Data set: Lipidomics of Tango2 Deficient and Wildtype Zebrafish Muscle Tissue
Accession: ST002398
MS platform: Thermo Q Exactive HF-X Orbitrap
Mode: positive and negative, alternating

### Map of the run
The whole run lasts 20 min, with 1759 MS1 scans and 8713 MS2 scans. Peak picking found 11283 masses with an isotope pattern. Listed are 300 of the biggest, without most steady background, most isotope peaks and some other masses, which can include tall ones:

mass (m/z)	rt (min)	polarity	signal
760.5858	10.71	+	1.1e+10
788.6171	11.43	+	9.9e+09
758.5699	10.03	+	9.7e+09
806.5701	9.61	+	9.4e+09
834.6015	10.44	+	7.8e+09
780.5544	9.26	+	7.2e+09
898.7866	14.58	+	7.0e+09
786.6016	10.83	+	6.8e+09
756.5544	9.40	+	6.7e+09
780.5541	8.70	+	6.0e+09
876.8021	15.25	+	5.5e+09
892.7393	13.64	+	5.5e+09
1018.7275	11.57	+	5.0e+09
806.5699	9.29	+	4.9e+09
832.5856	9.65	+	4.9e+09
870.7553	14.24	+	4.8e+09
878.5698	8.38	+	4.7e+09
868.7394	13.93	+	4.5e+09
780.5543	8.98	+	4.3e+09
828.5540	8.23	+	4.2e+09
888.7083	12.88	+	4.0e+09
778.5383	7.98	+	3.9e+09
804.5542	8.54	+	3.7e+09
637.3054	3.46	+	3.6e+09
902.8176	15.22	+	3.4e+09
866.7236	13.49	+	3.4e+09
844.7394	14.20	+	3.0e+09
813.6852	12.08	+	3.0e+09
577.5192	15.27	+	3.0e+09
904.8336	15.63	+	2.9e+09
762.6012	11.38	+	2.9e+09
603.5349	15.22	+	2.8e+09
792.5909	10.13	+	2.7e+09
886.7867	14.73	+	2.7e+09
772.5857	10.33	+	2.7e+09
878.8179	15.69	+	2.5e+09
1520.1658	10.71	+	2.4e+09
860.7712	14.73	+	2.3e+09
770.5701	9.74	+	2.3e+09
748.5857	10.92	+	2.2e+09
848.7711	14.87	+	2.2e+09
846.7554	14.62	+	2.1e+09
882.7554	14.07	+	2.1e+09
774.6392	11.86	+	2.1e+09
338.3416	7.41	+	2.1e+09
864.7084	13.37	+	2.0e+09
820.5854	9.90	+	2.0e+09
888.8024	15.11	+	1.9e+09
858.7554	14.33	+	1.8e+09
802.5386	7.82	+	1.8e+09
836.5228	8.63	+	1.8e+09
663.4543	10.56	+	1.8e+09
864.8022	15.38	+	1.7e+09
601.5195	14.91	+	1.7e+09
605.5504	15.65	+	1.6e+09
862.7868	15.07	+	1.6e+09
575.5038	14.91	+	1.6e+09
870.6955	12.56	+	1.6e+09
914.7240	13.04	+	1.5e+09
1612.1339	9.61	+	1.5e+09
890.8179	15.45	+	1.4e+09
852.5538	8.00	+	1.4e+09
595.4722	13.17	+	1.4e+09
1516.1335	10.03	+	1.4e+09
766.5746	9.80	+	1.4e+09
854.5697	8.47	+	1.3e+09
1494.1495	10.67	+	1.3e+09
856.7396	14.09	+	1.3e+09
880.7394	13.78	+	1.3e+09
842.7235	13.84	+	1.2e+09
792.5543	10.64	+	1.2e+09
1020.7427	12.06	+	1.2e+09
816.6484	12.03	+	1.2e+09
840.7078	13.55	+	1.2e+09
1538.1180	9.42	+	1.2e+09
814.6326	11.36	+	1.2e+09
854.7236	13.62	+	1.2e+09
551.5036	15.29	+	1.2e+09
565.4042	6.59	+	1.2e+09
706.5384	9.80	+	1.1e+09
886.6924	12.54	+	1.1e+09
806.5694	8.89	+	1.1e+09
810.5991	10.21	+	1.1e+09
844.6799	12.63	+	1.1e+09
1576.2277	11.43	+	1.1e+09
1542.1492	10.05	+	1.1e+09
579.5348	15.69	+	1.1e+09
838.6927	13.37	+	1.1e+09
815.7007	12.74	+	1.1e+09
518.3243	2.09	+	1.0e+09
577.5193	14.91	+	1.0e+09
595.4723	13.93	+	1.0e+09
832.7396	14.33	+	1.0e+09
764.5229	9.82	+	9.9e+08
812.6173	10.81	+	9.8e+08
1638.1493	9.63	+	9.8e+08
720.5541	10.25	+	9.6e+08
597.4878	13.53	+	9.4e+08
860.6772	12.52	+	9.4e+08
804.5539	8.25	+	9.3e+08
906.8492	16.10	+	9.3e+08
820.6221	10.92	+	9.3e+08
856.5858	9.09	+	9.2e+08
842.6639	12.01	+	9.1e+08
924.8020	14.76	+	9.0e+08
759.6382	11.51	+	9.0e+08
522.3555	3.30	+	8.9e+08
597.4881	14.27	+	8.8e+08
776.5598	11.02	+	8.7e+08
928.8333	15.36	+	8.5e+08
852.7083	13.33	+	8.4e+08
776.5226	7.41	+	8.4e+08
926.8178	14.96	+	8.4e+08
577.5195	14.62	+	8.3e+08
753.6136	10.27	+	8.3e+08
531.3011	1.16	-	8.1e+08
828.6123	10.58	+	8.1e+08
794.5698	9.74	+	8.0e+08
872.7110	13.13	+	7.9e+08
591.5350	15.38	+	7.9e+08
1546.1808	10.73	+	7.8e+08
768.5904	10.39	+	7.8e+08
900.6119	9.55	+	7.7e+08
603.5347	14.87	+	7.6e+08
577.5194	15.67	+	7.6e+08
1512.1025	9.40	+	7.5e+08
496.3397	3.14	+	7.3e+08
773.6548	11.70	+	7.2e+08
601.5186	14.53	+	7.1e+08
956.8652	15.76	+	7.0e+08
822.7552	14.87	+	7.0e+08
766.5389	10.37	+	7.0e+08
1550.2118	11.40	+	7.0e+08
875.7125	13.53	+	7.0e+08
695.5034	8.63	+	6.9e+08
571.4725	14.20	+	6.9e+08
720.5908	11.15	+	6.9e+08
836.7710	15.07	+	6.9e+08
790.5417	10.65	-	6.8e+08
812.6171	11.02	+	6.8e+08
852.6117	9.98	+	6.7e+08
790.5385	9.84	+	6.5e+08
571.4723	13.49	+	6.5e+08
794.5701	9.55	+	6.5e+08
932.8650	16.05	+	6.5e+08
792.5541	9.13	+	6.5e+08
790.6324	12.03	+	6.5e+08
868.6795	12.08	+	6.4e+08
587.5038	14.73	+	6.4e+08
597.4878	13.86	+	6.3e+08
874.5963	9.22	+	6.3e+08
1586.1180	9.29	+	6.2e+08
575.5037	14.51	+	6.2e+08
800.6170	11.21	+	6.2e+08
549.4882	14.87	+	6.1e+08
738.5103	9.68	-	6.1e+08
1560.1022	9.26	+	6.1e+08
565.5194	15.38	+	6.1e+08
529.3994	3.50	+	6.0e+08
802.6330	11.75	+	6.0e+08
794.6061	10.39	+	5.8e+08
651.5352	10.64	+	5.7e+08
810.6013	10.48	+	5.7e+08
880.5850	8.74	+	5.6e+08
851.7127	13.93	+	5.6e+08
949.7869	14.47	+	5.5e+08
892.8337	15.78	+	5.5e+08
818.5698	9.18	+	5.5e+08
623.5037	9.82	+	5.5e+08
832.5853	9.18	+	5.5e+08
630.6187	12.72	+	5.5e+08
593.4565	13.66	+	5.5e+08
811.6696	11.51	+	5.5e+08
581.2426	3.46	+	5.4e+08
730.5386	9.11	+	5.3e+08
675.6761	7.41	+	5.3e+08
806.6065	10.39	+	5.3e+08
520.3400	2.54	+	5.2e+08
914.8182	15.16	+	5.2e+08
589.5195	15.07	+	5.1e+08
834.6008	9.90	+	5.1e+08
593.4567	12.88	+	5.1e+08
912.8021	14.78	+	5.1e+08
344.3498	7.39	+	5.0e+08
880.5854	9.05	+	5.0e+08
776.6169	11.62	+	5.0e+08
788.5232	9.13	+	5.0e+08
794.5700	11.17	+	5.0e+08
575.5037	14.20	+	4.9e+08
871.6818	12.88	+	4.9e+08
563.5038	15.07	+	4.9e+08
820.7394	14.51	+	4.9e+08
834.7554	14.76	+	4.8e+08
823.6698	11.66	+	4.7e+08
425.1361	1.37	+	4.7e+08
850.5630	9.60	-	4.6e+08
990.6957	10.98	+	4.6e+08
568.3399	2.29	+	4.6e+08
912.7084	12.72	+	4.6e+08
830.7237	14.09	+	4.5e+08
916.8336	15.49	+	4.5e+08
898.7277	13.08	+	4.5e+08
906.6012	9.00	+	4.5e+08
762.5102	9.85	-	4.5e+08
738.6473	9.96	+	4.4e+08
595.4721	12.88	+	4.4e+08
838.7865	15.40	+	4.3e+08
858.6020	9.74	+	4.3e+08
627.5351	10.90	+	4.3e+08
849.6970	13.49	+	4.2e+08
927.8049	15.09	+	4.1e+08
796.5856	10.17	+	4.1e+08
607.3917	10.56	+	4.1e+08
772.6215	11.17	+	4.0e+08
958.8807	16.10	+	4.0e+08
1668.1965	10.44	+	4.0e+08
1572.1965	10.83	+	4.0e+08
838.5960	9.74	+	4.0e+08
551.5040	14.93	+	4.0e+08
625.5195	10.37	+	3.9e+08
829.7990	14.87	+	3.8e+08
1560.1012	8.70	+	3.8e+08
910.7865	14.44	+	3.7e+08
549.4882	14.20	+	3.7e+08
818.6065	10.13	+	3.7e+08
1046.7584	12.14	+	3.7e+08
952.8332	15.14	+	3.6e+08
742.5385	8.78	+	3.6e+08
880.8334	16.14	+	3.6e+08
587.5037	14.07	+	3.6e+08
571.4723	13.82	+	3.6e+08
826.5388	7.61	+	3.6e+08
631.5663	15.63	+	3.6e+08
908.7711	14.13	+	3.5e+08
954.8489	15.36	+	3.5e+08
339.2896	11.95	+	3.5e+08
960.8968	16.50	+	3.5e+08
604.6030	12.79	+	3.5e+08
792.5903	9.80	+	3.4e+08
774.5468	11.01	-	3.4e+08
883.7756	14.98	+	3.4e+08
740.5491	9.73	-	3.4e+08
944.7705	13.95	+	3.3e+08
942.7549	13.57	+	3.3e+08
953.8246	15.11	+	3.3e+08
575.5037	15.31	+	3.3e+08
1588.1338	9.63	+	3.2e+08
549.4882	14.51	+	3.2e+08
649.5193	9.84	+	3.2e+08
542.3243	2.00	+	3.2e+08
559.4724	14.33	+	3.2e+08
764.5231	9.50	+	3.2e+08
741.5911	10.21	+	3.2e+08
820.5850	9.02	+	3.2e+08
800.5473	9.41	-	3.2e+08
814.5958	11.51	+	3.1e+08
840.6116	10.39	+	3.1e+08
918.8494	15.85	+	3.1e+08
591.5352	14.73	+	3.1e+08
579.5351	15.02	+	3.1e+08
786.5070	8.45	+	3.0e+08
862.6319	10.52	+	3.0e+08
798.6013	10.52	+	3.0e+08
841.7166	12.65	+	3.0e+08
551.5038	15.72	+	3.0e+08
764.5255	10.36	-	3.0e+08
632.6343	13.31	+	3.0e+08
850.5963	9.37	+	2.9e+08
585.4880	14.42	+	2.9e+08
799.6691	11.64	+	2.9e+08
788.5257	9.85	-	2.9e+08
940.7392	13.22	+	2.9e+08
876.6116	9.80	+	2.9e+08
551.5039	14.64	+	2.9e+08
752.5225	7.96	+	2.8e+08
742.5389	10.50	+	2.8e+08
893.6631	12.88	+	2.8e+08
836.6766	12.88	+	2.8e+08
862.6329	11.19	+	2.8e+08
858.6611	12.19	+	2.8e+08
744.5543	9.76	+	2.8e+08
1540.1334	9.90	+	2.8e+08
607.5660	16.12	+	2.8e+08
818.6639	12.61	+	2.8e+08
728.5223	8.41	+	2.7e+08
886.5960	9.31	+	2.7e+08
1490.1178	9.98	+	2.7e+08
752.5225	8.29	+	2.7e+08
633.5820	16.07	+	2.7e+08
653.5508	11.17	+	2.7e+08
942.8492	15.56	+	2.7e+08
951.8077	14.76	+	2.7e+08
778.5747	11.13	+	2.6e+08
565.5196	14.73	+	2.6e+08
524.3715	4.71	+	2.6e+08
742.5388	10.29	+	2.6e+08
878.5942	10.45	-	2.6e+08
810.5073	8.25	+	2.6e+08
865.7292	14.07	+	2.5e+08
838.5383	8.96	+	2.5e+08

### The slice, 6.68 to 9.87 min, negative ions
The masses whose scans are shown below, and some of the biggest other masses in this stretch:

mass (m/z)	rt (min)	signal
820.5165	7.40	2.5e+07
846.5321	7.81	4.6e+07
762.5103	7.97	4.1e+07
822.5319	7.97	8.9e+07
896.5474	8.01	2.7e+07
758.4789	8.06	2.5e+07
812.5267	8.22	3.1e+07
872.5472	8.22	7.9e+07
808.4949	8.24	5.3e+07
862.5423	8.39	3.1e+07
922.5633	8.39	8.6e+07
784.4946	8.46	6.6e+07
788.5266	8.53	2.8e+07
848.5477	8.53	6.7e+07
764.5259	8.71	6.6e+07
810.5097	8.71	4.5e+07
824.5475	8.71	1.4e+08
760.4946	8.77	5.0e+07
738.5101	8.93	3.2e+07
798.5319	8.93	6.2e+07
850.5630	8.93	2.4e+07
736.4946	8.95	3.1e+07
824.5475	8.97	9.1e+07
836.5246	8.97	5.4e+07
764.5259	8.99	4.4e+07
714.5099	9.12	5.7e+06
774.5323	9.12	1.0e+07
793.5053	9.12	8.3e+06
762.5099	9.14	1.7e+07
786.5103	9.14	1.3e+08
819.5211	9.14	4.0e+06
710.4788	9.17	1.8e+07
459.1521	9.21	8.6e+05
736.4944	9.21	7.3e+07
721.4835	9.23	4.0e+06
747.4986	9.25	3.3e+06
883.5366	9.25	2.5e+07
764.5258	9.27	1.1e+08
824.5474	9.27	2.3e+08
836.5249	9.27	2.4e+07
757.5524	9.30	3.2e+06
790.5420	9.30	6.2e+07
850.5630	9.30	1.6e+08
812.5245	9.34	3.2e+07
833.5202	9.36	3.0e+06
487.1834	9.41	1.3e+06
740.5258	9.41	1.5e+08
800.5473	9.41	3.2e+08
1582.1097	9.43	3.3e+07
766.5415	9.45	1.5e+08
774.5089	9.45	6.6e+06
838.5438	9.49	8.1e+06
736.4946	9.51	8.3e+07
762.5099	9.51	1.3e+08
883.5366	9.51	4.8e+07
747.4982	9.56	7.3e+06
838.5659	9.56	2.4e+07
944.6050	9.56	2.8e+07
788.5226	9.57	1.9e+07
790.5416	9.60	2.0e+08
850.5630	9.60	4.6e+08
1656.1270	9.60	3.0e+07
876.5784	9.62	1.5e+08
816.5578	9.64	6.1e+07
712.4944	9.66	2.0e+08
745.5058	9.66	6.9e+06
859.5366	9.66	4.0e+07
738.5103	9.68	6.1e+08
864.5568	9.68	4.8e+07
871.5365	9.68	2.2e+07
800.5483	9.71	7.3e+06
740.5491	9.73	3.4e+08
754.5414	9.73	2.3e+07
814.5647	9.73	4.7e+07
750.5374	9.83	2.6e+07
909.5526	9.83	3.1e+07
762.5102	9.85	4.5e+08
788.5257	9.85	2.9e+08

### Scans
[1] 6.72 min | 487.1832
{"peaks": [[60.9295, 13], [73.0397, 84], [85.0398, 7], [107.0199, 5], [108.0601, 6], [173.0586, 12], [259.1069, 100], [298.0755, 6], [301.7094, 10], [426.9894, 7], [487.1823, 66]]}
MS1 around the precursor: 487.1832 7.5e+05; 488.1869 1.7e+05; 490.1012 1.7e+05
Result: No confident formula. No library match.

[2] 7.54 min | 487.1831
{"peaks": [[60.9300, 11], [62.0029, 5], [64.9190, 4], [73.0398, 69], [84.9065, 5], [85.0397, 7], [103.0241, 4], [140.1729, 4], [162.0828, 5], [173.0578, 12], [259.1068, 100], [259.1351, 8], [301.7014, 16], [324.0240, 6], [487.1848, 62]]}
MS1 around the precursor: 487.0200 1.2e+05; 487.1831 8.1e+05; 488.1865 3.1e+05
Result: Low-mass fragments fit 173.0578 C6H9N2O4-. Ranked ion formulas (unconfirmed): C22H25F2N8OS-, score 0.09. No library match.

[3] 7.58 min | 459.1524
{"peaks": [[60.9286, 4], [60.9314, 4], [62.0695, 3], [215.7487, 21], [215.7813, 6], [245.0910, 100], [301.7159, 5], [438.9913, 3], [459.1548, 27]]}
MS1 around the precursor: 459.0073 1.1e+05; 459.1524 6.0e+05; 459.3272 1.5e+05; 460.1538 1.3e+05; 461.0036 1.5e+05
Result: Ranked ion formulas (unconfirmed): C21H23N4O8-, score 0.21. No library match.

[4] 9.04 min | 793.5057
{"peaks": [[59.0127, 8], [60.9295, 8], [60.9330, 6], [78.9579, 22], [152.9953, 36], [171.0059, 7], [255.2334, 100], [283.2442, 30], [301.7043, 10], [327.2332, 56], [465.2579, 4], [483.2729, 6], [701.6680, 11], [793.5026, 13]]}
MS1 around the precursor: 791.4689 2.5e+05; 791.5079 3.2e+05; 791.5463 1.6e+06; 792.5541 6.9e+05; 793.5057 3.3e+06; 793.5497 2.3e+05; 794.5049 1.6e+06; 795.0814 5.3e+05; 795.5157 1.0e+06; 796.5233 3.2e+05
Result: The fragments point to phosphatidylglycerol (or its isomer BMP): PG 16:0_22:6, C44H75O10P, [M-H]-.
Fragment ions:
- 793.5026 = C44H74O10P- (precursor)
- 483.2729 = C22H44O9P-
- 283.2442 = C21H31-
- 255.2334 = C16H31O2-

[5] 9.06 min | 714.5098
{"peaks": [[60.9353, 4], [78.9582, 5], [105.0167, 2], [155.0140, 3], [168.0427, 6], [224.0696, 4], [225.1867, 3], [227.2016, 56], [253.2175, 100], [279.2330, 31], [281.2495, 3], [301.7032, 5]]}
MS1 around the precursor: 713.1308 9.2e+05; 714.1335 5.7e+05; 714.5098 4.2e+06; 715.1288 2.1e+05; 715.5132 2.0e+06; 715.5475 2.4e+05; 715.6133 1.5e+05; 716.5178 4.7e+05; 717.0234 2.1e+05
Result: Likely formula C39H74NO8P ([M-H]-, ion C39H73NO8P-). Class: Glycerophospholipids.
Fragment ions:
- 279.2330 = C18H31O2-
- 253.2175 = C16H29O2-
- 227.2016 = C14H27O2-
- 224.0696 = C7H15NO5P-
Possible structures for C39H74NO8P [M-H]- (probability):
- 0.22 CCCCCCC=CCCCCCCCC(=O)OCC(COP(=O)(O)OCCN(C)C)OC(=O)CCCCCCCC=CCCCCCC
- 0.78 none of these

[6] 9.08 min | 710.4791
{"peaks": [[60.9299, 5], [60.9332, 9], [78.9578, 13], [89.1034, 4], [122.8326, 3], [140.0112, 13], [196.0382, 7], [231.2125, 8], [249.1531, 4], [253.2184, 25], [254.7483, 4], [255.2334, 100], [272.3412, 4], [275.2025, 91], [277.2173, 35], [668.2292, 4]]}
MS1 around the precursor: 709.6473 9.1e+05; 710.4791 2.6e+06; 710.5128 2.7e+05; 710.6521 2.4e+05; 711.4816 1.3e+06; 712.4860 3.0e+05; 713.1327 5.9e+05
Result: The fragments point to phosphatidylethanolamine: PE 16:0_18:4, C39H70NO8P, [M-H]-.
Fragment ions:
- 277.2173 = C18H29O2-
- 275.2025 = C18H27O2-
- 255.2334 = C16H31O2-
- 253.2184 = C16H29O2-
- 231.2125 = C17H27-
- 196.0382 = C5H11NO5P-
- 140.0112 = C6H4O4-•

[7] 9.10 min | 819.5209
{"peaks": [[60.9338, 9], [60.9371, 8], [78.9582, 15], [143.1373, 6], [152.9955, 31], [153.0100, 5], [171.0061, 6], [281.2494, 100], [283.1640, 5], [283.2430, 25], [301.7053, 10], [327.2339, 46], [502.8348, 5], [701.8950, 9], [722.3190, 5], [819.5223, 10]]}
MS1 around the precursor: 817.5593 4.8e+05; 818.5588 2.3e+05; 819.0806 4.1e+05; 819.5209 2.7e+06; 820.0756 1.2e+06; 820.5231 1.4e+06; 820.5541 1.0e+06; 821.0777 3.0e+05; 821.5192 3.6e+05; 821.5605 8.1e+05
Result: [M-H]- of PG 18:1_22:6, C46H77O10P (rule-based lipid annotation). Double-bond positions are not determined.
Fragment ions:
- 819.5223 = C46H76O10P- (precursor)
- 327.2339 = C22H31O2-
- 281.2494 = C18H33O2-
- 171.0061 = C3H8O6P-
- 152.9955 = C3H6O5P-

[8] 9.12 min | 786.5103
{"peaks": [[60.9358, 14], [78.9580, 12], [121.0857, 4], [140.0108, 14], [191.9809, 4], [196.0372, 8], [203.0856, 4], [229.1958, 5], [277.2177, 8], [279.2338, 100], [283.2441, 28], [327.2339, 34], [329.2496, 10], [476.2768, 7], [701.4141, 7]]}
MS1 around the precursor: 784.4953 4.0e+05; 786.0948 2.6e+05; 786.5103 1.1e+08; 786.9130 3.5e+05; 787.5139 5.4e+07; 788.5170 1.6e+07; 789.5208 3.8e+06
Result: Likely formula C45H74NO8P ([M-H]-, ion C45H73NO8P-). Class: Glycerophospholipids.
Fragment ions:
- 329.2496 = C22H33O2-
- 327.2339 = C22H31O2-
- 283.2441 = C21H31-
- 279.2338 = C18H31O2-
- 277.2177 = C18H29O2-
- 203.0856 = C9H16O3P-

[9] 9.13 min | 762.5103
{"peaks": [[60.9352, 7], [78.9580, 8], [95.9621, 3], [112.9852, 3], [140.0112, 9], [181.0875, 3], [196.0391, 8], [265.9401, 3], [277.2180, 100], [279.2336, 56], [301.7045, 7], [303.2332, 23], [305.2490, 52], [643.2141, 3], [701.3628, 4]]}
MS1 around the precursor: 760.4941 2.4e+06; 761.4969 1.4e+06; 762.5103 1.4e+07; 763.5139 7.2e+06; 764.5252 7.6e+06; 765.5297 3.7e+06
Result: [M-H]- of PE 38:6, C43H74NO8P (rule-based lipid annotation). Sum composition; the individual chains are not resolved.
Fragment ions:
- 305.2490 = C20H33O2-
- 303.2332 = C20H31O2-
- 279.2336 = C18H31O2-
- 277.2180 = C18H29O2-
- 196.0391 = C5H11NO5P-

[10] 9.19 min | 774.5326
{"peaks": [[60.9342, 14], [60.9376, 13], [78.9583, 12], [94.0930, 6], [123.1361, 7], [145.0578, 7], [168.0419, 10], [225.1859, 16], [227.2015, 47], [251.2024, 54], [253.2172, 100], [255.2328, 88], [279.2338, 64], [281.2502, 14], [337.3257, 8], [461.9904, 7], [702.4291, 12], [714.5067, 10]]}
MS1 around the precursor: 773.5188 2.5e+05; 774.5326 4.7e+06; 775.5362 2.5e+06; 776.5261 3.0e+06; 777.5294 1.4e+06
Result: Level 3: PC 32:2 | C40H76NO8P | [M+HCOO]-.
Fragment ions:
- 281.2502 = C18H33O2-
- 279.2338 = C18H31O2-
- 251.2024 = C16H27O2-

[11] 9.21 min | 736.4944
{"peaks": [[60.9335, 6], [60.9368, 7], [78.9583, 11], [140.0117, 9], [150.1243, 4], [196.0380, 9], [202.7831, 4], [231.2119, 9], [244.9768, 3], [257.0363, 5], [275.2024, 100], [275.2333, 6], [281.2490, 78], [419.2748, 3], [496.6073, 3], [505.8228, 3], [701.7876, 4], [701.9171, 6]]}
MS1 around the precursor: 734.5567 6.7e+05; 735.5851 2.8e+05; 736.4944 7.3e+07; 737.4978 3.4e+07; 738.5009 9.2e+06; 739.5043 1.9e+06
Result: PE 18:1_18:4, C41H72NO8P, [M-H]-; phosphatidylethanolamine by its class-specific fragments. Chain lengths come from the fragments; sn-positions and double-bond positions are open.
Fragment ions:
- 281.2490 = C18H33O2-
- 275.2024 = C18H27O2-
- 231.2119 = C17H27-
- 196.0380 = C5H11NO5P-
- 140.0117 = C2H7NO4P-

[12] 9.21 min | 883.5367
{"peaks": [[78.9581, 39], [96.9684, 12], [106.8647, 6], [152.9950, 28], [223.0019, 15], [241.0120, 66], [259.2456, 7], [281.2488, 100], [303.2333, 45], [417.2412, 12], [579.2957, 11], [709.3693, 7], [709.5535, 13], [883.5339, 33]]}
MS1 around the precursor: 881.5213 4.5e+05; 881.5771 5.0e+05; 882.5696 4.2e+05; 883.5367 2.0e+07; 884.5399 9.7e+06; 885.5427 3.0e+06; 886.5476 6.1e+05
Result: Level 3: PI 18:1_20:4 | C47H81O13P | [M-H]-.
Fragment ions:
- 883.5339 = C47H80O13P- (precursor)
- 579.2957 = C27H48O11P-
- 417.2412 = C21H38O6P-
- 303.2333 = C20H31O2-
- 281.2488 = C18H33O2-
- 241.0120 = C6H10O8P-
- 223.0019 = C6H8O7P-

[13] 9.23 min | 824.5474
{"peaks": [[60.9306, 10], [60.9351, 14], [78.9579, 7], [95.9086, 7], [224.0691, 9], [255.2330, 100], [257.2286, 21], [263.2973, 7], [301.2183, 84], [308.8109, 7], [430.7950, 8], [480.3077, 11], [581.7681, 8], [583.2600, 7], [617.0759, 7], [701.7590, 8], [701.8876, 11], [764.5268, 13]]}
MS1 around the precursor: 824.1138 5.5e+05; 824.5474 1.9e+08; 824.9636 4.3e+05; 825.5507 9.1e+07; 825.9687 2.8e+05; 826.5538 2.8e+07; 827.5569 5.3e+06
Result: [M+HCOO]- of PC 16:0_20:5, C44H78NO8P (rule-based lipid annotation). Chain lengths come from the fragments; sn-positions and double-bond positions are open.
Fragment ions:
- 764.5268 = C43H75NO8P- (C2H4O2 lost)
- 301.2183 = C20H29O2-
- 257.2286 = C19H29-
- 255.2330 = C16H31O2-

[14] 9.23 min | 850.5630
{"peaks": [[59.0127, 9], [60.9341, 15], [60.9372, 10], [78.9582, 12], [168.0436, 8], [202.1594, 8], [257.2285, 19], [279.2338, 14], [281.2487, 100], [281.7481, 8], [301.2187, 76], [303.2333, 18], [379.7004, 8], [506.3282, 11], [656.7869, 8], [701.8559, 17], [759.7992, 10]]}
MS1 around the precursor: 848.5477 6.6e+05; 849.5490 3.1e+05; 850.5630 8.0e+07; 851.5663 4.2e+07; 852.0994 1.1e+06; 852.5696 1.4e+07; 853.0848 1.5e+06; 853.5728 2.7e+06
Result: Likely formula C46H80NO8P ([M+HCOO]-, ion C47H81NO10P-). Class: Glycerophospholipids.
Fragment ions:
- 506.3282 = C25H49NO7P-
- 303.2333 = C20H31O2-
- 301.2187 = C20H29O2-
- 281.2487 = C18H33O2-
- 279.2338 = C18H31O2-
- 257.2285 = C19H29-
- 168.0436 = C4H11NO4P-

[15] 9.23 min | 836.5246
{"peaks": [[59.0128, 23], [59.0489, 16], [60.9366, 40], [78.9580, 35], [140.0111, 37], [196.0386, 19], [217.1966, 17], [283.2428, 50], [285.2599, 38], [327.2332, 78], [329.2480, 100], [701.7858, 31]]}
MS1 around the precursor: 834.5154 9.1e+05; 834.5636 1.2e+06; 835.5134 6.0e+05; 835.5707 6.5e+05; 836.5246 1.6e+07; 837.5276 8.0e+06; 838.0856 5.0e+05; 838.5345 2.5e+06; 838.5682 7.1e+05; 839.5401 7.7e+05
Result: Fragments are those of a phosphatidylethanolamine. Mass fits PE 22:5_22:6, C49H76NO8P, as [M-H]-.
Fragment ions:
- 285.2599 = C21H33-
- 217.1966 = C16H25-
- 196.0386 = C5H11NO5P-

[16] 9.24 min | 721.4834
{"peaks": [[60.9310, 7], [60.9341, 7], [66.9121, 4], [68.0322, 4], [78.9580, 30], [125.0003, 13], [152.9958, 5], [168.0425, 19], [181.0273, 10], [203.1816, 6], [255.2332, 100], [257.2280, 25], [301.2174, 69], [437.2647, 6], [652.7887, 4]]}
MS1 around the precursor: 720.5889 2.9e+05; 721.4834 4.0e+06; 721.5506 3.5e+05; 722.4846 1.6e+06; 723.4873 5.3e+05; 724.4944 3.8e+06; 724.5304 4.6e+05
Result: Likely formula C41H71O8P ([M-H]-, ion C41H70O8P-). Class: Glycerophospholipids.
Fragment ions:
- 301.2174 = C20H29O2-
- 257.2280 = C19H29-
- 255.2332 = C16H31O2-
- 203.1816 = C15H23-
- 181.0273 = C5H10O5P-
- 168.0425 = C8H8O4-•
- 152.9958 = C3H6O5P-
Possible structures for C41H71O8P [M-H]- (probability):
- 0.18 CCC=CCC=CCC=CCC=CCC=CCCCC(=O)OC(COC(=O)CCCCCCCCCCCCCCC)COP(=O)(O)OCC
- 0.08 CCC=CCC=CCC=CCC=CCCCCC(=O)OC(COC(=O)CCCCCCCC=CCCCCCCCC)COP(=O)(O)OCC
- 0.03 CCC=CCC=CCC=CCC=CCC=CCCCC(=O)OCC(COP(=O)(O)OCC)OC(=O)CCCCCCCCCCCCCCC (in silico)
- 0.71 none of these

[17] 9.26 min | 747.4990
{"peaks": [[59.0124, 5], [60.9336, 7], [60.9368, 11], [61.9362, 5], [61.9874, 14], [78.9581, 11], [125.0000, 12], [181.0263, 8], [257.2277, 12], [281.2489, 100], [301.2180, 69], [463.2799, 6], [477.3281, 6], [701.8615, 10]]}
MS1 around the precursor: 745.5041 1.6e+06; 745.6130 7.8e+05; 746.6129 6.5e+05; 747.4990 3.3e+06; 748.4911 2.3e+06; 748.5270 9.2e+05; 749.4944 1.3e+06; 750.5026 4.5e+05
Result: Ion formula probably C43H72O8P-.
Fragment ions:
- 301.2180 = C20H29O2-
- 281.2489 = C18H33O2-
- 257.2277 = C19H29-

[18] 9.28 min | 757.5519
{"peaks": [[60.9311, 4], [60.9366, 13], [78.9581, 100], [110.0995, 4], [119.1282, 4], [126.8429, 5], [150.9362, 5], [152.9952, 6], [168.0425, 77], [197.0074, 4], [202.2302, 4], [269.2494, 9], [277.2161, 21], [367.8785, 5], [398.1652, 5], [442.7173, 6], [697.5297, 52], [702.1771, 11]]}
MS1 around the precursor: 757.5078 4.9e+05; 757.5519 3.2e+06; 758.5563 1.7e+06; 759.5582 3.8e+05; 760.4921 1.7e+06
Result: Level 4: C41H78N2O8P-.
Fragment ions:
- 697.5297 = C39H74N2O6P- (C2H4O2 lost)
- 269.2494 = C17H33O2-

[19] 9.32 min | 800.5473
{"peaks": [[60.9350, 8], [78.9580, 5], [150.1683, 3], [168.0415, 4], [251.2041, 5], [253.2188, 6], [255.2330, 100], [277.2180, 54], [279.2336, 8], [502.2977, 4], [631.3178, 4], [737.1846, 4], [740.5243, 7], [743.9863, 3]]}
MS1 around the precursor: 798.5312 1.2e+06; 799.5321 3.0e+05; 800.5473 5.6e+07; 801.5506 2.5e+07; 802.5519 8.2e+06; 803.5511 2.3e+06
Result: [M+HCOO]- of PC 16:0_18:3, C42H78NO8P (rule-based lipid annotation).
Fragment ions:
- 740.5243 = C41H75NO8P- (C2H4O2 lost)
- 502.2977 = C25H45NO7P-
- 279.2336 = C18H31O2-
- 277.2180 = C18H29O2-
- 255.2330 = C16H31O2-
- 253.2188 = C16H29O2-

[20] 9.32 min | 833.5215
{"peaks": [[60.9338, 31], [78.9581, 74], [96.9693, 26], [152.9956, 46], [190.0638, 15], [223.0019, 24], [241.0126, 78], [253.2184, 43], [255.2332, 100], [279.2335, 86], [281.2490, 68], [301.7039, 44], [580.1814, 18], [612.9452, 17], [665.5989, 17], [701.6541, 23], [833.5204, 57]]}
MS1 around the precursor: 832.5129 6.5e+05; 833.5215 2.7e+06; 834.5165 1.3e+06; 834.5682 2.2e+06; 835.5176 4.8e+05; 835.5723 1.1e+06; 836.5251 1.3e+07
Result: PI 34:2, C43H79O13P, [M-H]-; phosphatidylinositol by its class-specific fragments. Sum composition; the individual chains are not resolved.
Fragment ions:
- 833.5204 = C43H78O13P- (precursor)
- 281.2490 = C18H33O2-
- 279.2335 = C18H31O2-
- 255.2332 = C16H31O2-
- 253.2184 = C16H29O2-
- 241.0126 = C6H10O8P-
- 223.0019 = C6H8O7P-
- 190.0638 = C11H10O3-•
- 152.9956 = C3H6O5P-
- 96.9693 = H2O4P-

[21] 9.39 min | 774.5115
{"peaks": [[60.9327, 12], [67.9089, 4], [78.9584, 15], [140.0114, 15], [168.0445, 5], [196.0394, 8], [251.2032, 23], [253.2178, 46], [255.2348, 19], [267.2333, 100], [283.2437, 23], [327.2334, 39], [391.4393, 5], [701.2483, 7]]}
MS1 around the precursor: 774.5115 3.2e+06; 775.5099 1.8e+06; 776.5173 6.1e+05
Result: Level 3: PE 17:1_22:6 | C44H74NO8P | [M-H]-. Chain lengths come from the fragments; sn-positions and double-bond positions are open.
Fragment ions:
- 327.2334 = C22H31O2-
- 283.2437 = C21H31-
- 267.2333 = C17H31O2-
- 255.2348 = C16H31O2-
- 253.2178 = C16H29O2-
- 251.2032 = C16H27O2-
- 196.0394 = C5H11NO5P-
- 168.0445 = C4H11NO4P-
- 140.0114 = C2H7NO4P-
- 78.9584 = O3P-

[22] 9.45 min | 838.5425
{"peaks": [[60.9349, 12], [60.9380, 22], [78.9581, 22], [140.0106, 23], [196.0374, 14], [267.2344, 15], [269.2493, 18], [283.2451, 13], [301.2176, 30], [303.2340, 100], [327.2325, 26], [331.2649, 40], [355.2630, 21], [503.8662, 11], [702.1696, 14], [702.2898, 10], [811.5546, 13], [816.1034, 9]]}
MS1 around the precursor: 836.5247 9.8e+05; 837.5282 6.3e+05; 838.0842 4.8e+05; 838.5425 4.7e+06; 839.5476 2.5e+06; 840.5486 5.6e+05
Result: [M-H]- of PE 22:4_22:6, C49H78NO8P (rule-based lipid annotation).
Fragment ions:
- 355.2630 = C17H40O5P-
- 331.2649 = C22H35O2-
- 327.2325 = C15H36O5P-
- 303.2340 = C20H31O2-
- 301.2176 = C20H29O2-
- 283.2451 = C21H31-
- 269.2493 = C17H33O2-
- 267.2344 = C17H31O2-

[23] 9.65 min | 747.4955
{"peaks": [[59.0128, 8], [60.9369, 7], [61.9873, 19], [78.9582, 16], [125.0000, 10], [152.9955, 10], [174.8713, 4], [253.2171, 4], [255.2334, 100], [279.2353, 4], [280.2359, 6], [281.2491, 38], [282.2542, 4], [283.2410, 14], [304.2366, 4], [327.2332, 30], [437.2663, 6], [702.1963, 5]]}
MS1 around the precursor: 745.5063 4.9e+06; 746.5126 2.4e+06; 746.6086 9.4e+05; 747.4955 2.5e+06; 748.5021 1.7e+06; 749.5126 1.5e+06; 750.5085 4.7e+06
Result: No confident formula. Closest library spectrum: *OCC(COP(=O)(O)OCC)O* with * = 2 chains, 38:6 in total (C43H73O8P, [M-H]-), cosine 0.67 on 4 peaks; too weak to name it.

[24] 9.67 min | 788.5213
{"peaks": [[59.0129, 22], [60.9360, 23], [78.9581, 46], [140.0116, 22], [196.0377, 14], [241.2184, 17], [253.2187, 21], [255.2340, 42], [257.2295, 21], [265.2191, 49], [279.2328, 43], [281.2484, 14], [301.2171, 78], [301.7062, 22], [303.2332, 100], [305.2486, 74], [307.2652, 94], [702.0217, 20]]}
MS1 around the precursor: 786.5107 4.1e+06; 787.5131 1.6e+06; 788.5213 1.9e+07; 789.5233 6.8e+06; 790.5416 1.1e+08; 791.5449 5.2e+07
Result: Fragments are those of a phosphatidylethanolamine. Mass fits PE 40:7, C45H76NO8P, as [M-H]-. Only the total of carbons and double bonds is known.
Fragment ions:
- 307.2652 = C20H35O2-
- 305.2486 = C20H33O2-
- 303.2332 = C20H31O2-
- 265.2191 = C17H29O2-
- 257.2295 = C19H29-
- 255.2340 = C16H31O2-
- 253.2187 = C16H29O2-
- 241.2184 = C15H29O2-
- 196.0377 = C9H8O5-•
- 140.0116 = C2H7NO4P-

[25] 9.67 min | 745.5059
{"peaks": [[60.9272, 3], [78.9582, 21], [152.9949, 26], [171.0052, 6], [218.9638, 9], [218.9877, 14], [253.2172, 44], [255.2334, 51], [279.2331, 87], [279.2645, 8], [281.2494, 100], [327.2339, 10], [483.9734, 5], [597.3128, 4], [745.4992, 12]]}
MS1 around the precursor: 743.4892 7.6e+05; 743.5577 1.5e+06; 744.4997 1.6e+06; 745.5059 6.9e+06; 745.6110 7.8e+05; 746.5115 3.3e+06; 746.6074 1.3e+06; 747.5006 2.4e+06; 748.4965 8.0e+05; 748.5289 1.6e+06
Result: Ion formula probably C40H74O10P-.
Fragment ions:
- 745.4992 = C40H74O10P- (precursor)
- 327.2339 = C22H31O2-
- 281.2494 = C18H33O2-
- 279.2331 = C18H31O2-
- 255.2334 = C16H31O2-

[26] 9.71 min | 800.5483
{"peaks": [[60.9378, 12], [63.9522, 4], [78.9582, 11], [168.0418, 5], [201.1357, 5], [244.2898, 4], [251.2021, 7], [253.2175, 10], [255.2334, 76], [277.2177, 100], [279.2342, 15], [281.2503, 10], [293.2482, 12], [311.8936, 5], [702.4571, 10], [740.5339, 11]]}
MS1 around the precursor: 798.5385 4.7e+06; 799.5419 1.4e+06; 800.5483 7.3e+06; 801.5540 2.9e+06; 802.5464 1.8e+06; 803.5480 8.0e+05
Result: Composition C43H79NO10P-; not identified further. Class: Glycerophospholipids.
Fragment ions:
- 281.2503 = C18H33O2-
- 279.2342 = C18H31O2-
- 277.2177 = C18H29O2-
- 255.2334 = C16H31O2-
- 253.2175 = C16H29O2-
- 251.2021 = C16H27O2-

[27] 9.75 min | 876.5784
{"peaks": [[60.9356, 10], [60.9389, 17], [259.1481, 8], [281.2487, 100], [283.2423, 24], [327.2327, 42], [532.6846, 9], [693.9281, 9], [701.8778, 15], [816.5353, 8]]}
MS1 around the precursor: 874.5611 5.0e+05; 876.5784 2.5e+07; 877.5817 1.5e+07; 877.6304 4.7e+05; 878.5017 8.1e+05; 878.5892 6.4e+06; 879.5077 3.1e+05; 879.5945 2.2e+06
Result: Likely formula C48H82NO8P ([M+HCOO]-, ion C49H83NO10P-). Class: Glycerophospholipids.
Fragment ions:
- 327.2327 = C15H36O5P-
- 281.2487 = C18H33O2-
- 259.1481 = C13H24O3P-

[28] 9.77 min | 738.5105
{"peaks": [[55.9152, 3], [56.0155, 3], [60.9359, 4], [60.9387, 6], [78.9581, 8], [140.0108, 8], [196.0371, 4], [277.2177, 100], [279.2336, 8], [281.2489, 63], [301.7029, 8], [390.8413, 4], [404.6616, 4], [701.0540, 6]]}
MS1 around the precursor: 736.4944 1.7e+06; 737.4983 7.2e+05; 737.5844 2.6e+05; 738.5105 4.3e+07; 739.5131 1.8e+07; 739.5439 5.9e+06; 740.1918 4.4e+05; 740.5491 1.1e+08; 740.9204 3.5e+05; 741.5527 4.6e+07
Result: Likely formula C41H74NO8P ([M-H]-, ion C41H73NO8P-). Class: Glycerophospholipids. A better scan would help confirm this.
Fragment ions:
- 281.2489 = C18H33O2-
- 279.2336 = C18H31O2-
- 277.2177 = C18H29O2-

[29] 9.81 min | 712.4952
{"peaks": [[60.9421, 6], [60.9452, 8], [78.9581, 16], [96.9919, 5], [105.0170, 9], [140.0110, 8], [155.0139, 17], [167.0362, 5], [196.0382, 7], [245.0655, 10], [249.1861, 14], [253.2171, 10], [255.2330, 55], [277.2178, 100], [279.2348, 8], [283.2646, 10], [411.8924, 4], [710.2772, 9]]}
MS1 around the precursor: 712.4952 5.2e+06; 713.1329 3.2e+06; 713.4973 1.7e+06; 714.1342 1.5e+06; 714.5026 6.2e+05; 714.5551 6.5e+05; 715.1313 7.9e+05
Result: PE 16:0_18:3, C39H72NO8P, [M-H]-; phosphatidylethanolamine by its class-specific fragments.
Fragment ions:
- 283.2646 = C18H35O2-
- 279.2348 = C18H31O2-
- 277.2178 = C18H29O2-
- 255.2330 = C16H31O2-
- 249.1861 = C16H25O2-
- 196.0382 = C5H11NO5P-
- 167.0362 = C8H7O4-

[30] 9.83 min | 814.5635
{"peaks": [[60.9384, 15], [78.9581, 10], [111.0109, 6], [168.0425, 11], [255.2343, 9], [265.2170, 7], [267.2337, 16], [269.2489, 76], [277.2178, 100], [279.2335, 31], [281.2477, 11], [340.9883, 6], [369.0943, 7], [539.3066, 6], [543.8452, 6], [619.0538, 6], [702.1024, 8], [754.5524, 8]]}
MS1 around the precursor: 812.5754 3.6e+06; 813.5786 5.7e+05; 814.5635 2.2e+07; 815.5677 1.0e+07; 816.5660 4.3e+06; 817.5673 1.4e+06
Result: Ion formula probably C44H81NO10P-.
Fragment ions:
- 279.2335 = C18H31O2-
- 277.2178 = C18H29O2-
- 269.2489 = C17H33O2-
- 267.2337 = C17H31O2-
- 255.2343 = C16H31O2-

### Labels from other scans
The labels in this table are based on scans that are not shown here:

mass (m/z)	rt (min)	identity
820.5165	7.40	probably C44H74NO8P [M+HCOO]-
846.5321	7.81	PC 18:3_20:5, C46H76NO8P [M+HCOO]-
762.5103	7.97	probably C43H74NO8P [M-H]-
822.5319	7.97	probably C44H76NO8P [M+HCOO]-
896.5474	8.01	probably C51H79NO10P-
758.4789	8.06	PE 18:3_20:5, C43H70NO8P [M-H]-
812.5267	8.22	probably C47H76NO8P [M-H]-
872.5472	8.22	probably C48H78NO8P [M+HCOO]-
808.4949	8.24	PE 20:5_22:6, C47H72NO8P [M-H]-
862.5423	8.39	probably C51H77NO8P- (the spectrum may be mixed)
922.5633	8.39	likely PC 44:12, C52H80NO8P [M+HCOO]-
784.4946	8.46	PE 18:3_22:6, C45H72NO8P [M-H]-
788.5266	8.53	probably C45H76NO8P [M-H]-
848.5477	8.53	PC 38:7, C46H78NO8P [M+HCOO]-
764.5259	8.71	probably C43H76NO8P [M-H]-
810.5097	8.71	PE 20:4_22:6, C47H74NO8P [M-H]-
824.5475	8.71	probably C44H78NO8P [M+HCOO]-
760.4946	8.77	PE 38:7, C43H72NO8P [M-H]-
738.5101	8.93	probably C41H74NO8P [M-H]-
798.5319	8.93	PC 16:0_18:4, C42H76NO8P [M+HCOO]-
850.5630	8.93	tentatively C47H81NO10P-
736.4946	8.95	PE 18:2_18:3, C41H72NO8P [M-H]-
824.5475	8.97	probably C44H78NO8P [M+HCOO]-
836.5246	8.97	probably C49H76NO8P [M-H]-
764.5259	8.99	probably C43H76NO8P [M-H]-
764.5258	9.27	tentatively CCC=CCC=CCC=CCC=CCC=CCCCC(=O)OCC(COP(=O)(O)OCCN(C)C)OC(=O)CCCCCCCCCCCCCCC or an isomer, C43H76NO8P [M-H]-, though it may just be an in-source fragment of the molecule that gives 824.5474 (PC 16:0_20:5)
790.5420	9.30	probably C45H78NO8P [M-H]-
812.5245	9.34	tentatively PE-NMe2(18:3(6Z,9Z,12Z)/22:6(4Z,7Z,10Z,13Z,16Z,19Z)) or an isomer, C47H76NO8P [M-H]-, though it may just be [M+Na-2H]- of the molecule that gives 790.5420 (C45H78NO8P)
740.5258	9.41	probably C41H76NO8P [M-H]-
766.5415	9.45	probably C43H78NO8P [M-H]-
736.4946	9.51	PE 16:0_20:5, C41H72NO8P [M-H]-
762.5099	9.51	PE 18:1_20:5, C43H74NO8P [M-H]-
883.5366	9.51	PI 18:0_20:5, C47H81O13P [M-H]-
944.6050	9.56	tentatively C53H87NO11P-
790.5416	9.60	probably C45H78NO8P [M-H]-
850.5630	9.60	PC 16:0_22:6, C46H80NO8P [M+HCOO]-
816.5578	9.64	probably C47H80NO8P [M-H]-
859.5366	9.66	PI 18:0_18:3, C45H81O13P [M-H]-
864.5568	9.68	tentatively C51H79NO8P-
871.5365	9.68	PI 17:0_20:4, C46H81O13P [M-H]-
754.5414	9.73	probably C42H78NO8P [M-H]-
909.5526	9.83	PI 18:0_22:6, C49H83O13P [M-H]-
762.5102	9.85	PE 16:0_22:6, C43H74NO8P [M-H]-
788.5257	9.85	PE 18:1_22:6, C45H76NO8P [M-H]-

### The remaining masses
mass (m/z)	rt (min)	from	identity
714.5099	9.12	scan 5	probably C39H74NO8P [M-H]-
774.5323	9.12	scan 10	PC 32:2, C40H76NO8P [M+HCOO]-
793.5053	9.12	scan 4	PG 16:0_22:6 or its isomer BMP, C44H75O10P [M-H]-
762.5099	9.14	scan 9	PE 38:6, C43H74NO8P [M-H]-
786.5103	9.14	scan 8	probably C45H74NO8P [M-H]-
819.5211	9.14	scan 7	PG 18:1_22:6 or its isomer BMP, C46H77O10P [M-H]-
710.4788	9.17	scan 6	PE 16:0_18:4, C39H70NO8P [M-H]-
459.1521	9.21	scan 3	no label
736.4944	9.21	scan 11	PE 18:1_18:4, C41H72NO8P [M-H]-
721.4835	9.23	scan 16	probably C41H71O8P [M-H]-
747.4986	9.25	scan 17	tentatively C43H72O8P-
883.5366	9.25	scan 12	PI 18:1_20:4, C47H81O13P [M-H]-
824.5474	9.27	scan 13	PC 16:0_20:5, C44H78NO8P [M+HCOO]-
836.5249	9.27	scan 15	PE 22:5_22:6, C49H76NO8P [M-H]-
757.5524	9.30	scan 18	C41H78N2O8P-
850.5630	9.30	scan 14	probably C46H80NO8P [M+HCOO]-
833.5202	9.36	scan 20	PI 34:2, C43H79O13P [M-H]-
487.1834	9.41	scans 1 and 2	no label
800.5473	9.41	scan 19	PC 16:0_18:3, C42H78NO8P [M+HCOO]-
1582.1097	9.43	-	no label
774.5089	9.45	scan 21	PE 17:1_22:6, C44H74NO8P [M-H]-
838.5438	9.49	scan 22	PE 22:4_22:6, C49H78NO8P [M-H]-
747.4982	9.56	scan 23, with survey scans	probably an isotope peak of 745.5059
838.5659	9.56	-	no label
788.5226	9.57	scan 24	PE 40:7, C45H76NO8P [M-H]-
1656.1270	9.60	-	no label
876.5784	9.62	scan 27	probably C48H82NO8P [M+HCOO]-
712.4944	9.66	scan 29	PE 16:0_18:3, C39H72NO8P [M-H]-
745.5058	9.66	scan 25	tentatively C40H74O10P-
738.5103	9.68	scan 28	probably C41H74NO8P [M-H]-
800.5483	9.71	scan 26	C43H79NO10P-
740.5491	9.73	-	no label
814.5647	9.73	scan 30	tentatively C44H81NO10P-
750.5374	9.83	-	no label